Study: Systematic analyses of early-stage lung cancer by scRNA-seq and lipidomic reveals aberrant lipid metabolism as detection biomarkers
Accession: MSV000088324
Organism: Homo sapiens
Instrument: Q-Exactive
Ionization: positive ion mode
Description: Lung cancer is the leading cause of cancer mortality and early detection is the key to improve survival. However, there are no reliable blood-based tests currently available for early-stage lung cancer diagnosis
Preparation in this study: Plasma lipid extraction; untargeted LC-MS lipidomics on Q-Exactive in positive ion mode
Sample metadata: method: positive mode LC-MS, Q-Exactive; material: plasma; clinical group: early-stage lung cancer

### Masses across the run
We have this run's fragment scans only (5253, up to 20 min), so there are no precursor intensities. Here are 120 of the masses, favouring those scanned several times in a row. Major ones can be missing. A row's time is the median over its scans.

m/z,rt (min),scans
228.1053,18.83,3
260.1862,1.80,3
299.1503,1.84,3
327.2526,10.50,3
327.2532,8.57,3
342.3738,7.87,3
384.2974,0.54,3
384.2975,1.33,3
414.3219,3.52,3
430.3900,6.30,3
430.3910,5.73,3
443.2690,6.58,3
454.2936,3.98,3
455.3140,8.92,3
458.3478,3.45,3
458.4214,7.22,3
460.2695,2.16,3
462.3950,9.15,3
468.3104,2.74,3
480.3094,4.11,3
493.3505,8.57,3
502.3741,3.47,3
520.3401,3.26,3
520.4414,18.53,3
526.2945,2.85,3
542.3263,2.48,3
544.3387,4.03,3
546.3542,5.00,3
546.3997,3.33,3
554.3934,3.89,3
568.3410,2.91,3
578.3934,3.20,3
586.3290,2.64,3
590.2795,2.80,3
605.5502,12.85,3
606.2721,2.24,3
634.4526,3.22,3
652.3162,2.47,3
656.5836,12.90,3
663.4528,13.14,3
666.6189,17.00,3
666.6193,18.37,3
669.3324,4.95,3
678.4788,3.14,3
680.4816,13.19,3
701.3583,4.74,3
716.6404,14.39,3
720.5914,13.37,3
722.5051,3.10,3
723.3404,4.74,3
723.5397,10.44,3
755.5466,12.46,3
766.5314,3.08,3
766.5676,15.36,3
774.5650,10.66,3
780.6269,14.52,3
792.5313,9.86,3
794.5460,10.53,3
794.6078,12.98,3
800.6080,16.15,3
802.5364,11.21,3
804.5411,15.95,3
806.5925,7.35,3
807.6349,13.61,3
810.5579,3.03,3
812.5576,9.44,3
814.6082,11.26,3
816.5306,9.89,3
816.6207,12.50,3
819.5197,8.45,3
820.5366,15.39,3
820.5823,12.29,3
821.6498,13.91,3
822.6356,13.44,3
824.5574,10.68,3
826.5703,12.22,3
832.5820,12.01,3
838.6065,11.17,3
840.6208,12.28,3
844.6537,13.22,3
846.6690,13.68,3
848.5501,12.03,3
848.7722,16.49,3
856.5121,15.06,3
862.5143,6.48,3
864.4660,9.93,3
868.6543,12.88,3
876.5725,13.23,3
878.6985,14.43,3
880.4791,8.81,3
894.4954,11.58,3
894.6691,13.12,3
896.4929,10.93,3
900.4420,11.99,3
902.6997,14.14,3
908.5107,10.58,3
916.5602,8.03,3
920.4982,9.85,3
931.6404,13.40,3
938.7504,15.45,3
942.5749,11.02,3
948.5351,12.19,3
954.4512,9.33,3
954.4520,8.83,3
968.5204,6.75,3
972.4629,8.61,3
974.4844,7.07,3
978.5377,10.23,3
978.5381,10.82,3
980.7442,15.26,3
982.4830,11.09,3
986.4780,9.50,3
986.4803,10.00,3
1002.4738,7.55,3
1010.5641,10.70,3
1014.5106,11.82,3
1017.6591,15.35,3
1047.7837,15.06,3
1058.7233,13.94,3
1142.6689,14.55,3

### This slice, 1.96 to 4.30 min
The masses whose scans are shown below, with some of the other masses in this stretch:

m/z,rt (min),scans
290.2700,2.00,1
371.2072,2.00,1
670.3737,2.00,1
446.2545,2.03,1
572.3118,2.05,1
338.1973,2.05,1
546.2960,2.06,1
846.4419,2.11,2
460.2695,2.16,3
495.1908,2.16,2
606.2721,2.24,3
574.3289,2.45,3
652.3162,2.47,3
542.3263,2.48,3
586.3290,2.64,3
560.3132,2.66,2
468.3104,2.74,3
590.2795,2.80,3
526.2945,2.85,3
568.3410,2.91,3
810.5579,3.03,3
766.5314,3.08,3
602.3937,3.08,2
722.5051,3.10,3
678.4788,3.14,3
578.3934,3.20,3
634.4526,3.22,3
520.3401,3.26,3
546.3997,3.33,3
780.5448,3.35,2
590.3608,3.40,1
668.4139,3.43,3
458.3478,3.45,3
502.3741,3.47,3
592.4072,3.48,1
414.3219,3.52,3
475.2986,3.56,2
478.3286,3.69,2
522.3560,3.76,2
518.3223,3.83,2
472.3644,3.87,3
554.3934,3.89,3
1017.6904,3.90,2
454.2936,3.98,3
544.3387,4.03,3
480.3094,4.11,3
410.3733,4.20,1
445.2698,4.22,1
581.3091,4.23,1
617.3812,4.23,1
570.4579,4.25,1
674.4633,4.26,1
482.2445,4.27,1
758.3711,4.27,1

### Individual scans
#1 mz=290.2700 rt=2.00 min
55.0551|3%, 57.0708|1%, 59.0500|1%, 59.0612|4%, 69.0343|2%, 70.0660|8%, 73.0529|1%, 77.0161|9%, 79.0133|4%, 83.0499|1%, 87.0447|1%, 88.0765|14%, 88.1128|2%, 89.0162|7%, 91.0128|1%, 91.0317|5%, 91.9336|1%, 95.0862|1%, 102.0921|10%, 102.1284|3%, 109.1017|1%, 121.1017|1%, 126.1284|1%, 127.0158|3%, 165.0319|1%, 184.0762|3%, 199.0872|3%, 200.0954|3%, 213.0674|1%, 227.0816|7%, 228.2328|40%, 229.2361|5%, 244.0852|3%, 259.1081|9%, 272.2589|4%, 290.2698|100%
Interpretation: [M+H]+ of C16H35NO3; probably 2-[decyl-[2-(2-hydroxyethoxy)ethyl]amino]ethanol, CCCCCCCCCCN(CCO)CCOCCO or a near isomer. Confidence 0.70.
Assigned peaks:
- 55.0551 C4H7+
- 69.0343 C4H5O+
- 70.0660 C4H8N+
- 88.0765 C4H10NO+
- 88.1128 C5H14N+
- 102.0921 C5H12NO+ (C11H24O2 lost)
- 102.1284 C6H16N+ (C10H20O3 lost)
- 228.2328 C14H30NO+ (C2H6O2 lost)
- 272.2589 C16H34NO2+ (H2O lost)
- 290.2698 precursor

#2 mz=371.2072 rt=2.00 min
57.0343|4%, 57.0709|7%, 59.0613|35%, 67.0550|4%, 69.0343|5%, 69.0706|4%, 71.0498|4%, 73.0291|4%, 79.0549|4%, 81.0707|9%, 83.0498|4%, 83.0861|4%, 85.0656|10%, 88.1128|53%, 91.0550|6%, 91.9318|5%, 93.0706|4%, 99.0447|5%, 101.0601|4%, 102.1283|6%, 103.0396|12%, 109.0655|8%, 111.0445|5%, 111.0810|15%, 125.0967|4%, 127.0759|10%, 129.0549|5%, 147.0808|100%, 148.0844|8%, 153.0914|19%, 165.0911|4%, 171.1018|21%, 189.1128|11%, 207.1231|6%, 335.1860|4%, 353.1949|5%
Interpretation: By mass alone: 103.0396 C4H7O3+, 102.1283 C6H16N+, 91.0550 C7H7+, 88.1128 C5H14N+, 81.0707 C6H9+, 59.0613 C2H7N2+, 57.0709 C4H9+. Formula candidates: C20H27N4O3+, score 0.38.

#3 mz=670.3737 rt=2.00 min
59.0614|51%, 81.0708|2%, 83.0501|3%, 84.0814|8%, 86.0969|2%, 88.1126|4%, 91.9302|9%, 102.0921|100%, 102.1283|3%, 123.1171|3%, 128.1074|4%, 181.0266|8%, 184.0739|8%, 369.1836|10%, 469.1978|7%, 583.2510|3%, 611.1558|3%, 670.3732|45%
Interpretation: By mass alone: 84.0814 C5H10N+, 59.0614 C2H7N2+.

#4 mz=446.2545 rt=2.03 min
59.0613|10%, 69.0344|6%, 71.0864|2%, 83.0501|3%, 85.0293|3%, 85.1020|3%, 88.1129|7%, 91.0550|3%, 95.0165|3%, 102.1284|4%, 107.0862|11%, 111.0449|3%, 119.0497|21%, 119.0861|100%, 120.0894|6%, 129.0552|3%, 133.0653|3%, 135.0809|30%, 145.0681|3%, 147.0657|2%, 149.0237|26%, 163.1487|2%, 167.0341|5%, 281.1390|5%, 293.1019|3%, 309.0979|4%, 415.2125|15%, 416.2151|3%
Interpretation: Likely formula C25H32O6 ([M+NH4]+, ion C25H36NO6+). This scan alone may not settle the call. Confidence 0.82.
Assigned peaks:
- 69.0344 C4H5O+
- 107.0862 C8H11+
- 119.0497 C8H7O+
- 119.0861 C9H11+
- 135.0809 C9H11O+
- 149.0237 C8H5O3+
- 167.0341 C8H7O4+
- 281.1390 C15H21O5+ (C10H15NO lost)
- 415.2125 C24H31O6+ (CH5N lost)
Chance of each structure for C25H32O6 [M+NH4]+:
- Cc1ccc(C2OC(C(O)CO)C3OC(c4ccc(C)c(C)c4)OC(C)C3O2)cc1C (0.11)
- Cc1ccc(C2OC3COC(c4ccc(C(C)C)cc4)OC3C(C(O)CO)O2)cc1C (0.07)
- Cc1ccc(C2OCC3OC(c4ccc(C(C)C)cc4)OC(C(O)CO)C3O2)cc1C (0.04)
- not listed (0.78)

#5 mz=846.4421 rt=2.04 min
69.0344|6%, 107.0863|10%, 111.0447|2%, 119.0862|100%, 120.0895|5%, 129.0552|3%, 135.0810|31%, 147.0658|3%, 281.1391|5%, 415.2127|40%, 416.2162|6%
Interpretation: By mass alone: 119.0862 C9H11+, 107.0863 C8H11+.

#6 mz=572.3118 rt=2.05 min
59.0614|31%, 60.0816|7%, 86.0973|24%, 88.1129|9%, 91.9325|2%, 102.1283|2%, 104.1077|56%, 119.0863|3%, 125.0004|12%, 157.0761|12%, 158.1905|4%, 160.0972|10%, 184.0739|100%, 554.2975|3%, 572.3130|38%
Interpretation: By mass alone: 104.1077 C5H14NO+, 88.1129 C5H14N+, 86.0973 C5H12N+, 60.0816 C3H10N+, 59.0614 C2H7N2+.

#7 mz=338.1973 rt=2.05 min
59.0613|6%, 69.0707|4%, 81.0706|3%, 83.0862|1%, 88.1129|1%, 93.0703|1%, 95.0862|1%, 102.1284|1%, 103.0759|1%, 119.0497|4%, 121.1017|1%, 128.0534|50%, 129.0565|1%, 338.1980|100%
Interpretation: Best ion formula, uncertain: C18H28NO5+. The call may need more than this one scan.

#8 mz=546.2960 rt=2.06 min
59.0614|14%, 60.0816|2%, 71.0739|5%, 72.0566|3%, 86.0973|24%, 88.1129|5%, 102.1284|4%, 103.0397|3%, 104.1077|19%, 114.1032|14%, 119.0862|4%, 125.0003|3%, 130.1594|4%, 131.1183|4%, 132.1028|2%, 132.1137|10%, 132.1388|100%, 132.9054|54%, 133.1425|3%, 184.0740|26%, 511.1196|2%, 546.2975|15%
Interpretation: By mass alone: 132.1388 C7H18NO+, 132.1137 C5H14N3O+, 104.1077 C5H14NO+, 86.0973 C5H12N+, 59.0614 C2H7N2+.

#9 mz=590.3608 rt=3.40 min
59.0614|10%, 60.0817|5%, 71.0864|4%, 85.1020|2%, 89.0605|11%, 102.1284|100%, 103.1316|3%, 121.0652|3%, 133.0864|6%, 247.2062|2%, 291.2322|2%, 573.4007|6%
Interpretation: By mass alone: 102.1284 C6H16N+, 89.0605 C4H9O2+, 59.0614 C2H7N2+.

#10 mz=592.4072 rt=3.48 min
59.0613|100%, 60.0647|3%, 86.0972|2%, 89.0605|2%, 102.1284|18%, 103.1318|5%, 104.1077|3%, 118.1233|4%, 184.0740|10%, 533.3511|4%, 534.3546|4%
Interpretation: By mass alone: 102.1284 C6H16N+, 59.0613 C2H7N2+.

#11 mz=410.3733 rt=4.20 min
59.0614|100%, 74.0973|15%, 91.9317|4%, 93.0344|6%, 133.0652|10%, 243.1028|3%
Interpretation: By mass alone: 74.0973 C4H12N+, 59.0614 C2H7N2+. Formula candidates: C24H48N3O2+, score 0.18.

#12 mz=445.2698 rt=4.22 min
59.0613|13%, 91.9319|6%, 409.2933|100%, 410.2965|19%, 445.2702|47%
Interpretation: Neutral losses: HCl to 409.2933. By mass alone: 59.0613 C2H7N2+.

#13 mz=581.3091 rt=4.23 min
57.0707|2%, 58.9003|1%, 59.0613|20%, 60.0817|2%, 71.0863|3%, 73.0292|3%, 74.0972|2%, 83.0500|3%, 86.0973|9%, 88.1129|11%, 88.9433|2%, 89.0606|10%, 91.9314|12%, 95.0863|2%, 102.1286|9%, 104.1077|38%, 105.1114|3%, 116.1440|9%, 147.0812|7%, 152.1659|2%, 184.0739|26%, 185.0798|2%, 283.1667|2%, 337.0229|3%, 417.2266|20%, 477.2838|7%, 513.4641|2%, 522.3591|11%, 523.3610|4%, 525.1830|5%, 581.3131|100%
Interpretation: By mass alone: 116.1440 C7H18N+, 104.1077 C5H14NO+, 102.1286 C6H16N+, 89.0606 C4H9O2+, 88.1129 C5H14N+, 86.0973 C5H12N+, 74.0972 C4H12N+, 73.0292 C3H5O2+, 71.0863 C5H11+, 59.0613 C2H7N2+, 57.0707 C4H9+.

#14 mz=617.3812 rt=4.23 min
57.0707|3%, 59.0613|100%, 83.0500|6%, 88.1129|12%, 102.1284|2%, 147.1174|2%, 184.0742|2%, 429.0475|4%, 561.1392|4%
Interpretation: By mass alone: 88.1129 C5H14N+, 59.0613 C2H7N2+.

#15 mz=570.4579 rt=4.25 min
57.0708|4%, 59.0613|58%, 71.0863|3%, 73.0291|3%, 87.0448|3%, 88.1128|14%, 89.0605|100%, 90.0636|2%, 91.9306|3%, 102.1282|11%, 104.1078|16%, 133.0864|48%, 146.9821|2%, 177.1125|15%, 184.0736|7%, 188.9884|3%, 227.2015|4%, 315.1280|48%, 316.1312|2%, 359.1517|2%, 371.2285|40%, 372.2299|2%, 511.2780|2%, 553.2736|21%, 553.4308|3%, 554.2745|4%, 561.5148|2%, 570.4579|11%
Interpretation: Best ion formula, uncertain: C29H64NO9+. Confidence 0.70. Likely class: Organooxygen compounds.
Assigned peaks:
- 89.0605 C4H9O2+
- 133.0864 C6H13O3+
- 177.1125 C8H17O4+
- 371.2285 C16H35O9+ (C13H29N lost)
- 570.4579 precursor
Chance of each structure for C29H60O9 [M+NH4]+:
- CCCCCCCCCCCCCOCCOCCOCCOCCOCCOCCOCCOCCO (0.16)
- CCCCCCCCCCCC(C)OCCOCCOCCOCCOCCOCCOCCOCCO (0.04)
- not listed (0.80)

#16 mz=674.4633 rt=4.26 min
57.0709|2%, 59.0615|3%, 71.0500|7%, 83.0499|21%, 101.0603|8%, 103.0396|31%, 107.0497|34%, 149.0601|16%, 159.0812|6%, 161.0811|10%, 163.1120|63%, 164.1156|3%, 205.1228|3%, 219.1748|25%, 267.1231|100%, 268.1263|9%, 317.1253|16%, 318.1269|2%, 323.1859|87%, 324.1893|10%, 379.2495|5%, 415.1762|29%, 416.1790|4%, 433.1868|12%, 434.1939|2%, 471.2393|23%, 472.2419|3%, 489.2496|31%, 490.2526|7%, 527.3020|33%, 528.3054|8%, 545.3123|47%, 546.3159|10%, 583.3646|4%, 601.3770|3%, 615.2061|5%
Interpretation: [M+NH4]+ of C39H60O8, probably CC(C)(C)c1cc(CCC(=O)OCC(CO)(CO)COC(=O)CCc2cc(C(C)(C)C)c(O)c(C(C)(C)C)c2)cc(C(C)(C)C)c1O. Confidence 0.75. Likely class: Benzene and substituted derivatives.
Assigned peaks:
- 71.0500 C4H7O+
- 83.0499 C5H7O+
- 101.0603 C5H9O2+
- 103.0396 C4H7O3+
- 107.0497 C7H7O+ hydroxybenzyl
- 149.0601 C9H9O2+
- 159.0812 C11H11O+
- 161.0811 C7H13O4+
- 163.1120 C11H15O+
- 219.1748 C15H23O+ (*Cc1cc(C(C)(C)C)c(O)c(C(C)(C)C)c1)
- 267.1231 C14H19O5+
- 317.1253 C14H21O8+
- 323.1859 C18H27O5+
- 379.2495 C22H35O5+
- 433.1868 C23H29O8+
- 489.2496 C27H37O8+ (C12H27N lost)
- 545.3123 C31H45O8+ (C8H19N lost)
Chance of each structure for C39H60O8 [M+NH4]+:
- CC(C)(C)c1cc(CCC(=O)OCC(CO)(CO)COC(=O)CCc2cc(C(C)(C)C)c(O)c(C(C)(C)C)c2)cc(C(C)(C)C)c1O (0.75)
- not listed (0.25)

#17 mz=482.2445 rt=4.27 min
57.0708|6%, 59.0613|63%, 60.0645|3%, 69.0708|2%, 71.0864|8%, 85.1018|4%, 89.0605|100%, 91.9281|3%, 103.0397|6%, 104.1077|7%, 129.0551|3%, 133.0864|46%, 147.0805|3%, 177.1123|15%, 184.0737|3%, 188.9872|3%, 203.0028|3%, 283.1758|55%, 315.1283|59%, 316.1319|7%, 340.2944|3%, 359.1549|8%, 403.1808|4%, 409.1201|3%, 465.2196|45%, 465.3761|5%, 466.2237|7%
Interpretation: Best ion formula, uncertain: C23H42Cl2NO5+. Confidence 0.69.
Assigned peaks:
- 57.0708 C4H9+
- 71.0864 C5H11+
- 103.0397 C4H7O3+
- 465.2196 C23H39Cl2O5+ (NH3 lost)
Chance of each structure for C23H38Cl2O5 [M+NH4]+:
- CCCCCCCCCc1cc(Cl)c(OCCOCCOCCOCCO)c(Cl)c1 (in silico) (0.16)
- not listed (0.84)

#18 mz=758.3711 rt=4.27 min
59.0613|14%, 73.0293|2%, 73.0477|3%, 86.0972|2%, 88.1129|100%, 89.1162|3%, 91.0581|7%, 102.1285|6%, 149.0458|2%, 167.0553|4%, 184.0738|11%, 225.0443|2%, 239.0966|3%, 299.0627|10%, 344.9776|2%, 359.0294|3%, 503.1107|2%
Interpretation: By mass alone: 102.1285 C6H16N+, 88.1129 C5H14N+, 59.0613 C2H7N2+. Formula candidates: C43H56N3O5S2+, score 0.08.

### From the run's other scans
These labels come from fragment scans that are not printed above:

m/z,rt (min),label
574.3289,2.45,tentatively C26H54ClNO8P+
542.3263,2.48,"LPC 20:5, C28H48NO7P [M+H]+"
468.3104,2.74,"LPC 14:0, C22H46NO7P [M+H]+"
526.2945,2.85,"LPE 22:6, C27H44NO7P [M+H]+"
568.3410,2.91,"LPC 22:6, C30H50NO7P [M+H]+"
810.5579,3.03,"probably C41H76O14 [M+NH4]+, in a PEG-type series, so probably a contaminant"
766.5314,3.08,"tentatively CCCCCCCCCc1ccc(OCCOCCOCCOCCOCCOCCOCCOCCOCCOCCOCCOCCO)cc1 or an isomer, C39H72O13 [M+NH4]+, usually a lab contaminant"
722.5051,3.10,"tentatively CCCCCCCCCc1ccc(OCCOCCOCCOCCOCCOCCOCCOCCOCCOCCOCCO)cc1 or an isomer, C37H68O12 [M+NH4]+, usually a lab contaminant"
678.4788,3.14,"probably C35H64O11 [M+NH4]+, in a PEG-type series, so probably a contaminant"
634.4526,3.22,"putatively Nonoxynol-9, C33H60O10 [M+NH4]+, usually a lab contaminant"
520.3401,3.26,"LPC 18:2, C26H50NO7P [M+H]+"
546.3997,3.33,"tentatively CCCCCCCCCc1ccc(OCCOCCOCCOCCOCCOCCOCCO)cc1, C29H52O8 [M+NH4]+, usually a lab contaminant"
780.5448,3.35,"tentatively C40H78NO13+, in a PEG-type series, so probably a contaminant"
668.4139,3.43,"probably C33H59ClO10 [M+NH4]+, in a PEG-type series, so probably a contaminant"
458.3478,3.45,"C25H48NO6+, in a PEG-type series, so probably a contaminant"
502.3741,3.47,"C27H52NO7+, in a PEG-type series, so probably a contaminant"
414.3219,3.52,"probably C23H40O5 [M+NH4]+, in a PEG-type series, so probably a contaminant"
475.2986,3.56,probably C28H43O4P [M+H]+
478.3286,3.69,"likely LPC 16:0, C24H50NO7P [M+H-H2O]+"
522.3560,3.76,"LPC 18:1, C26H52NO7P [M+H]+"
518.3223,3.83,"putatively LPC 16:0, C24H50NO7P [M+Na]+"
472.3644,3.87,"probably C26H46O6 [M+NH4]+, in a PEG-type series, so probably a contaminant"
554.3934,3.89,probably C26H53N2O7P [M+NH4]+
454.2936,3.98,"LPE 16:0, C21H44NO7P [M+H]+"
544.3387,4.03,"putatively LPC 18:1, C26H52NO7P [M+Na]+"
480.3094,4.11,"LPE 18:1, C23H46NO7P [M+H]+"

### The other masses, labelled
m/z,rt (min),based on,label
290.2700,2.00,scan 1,"likely 2-[decyl-[2-(2-hydroxyethoxy)ethyl]amino]ethanol or an isomer, C16H35NO3 [M+H]+, usually a lab contaminant"
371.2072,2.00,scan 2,no label
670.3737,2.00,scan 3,no label
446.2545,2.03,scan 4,probably C25H32O6 [M+NH4]+
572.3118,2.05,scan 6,no label
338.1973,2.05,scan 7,tentatively C18H28NO5+
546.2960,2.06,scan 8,no label
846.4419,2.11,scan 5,no label
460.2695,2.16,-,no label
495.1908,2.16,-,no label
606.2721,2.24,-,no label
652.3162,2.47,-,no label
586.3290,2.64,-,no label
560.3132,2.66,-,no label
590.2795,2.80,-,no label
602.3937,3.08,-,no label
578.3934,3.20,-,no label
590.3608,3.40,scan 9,no label
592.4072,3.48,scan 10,no label
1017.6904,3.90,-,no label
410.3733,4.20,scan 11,no label
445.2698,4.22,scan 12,no label
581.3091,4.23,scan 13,no label
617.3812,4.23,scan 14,no label
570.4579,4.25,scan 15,tentatively C29H64NO9+
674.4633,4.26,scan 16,"likely CC(C)(C)c1cc(CCC(=O)OCC(CO)(CO)COC(=O)CCc2cc(C(C)(C)C)c(O)c(C(C)(C)C)c2)cc(C(C)(C)C)c1O, C39H60O8 [M+NH4]+, usually a lab contaminant"
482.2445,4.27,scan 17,tentatively C23H42Cl2NO5+
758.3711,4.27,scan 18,no label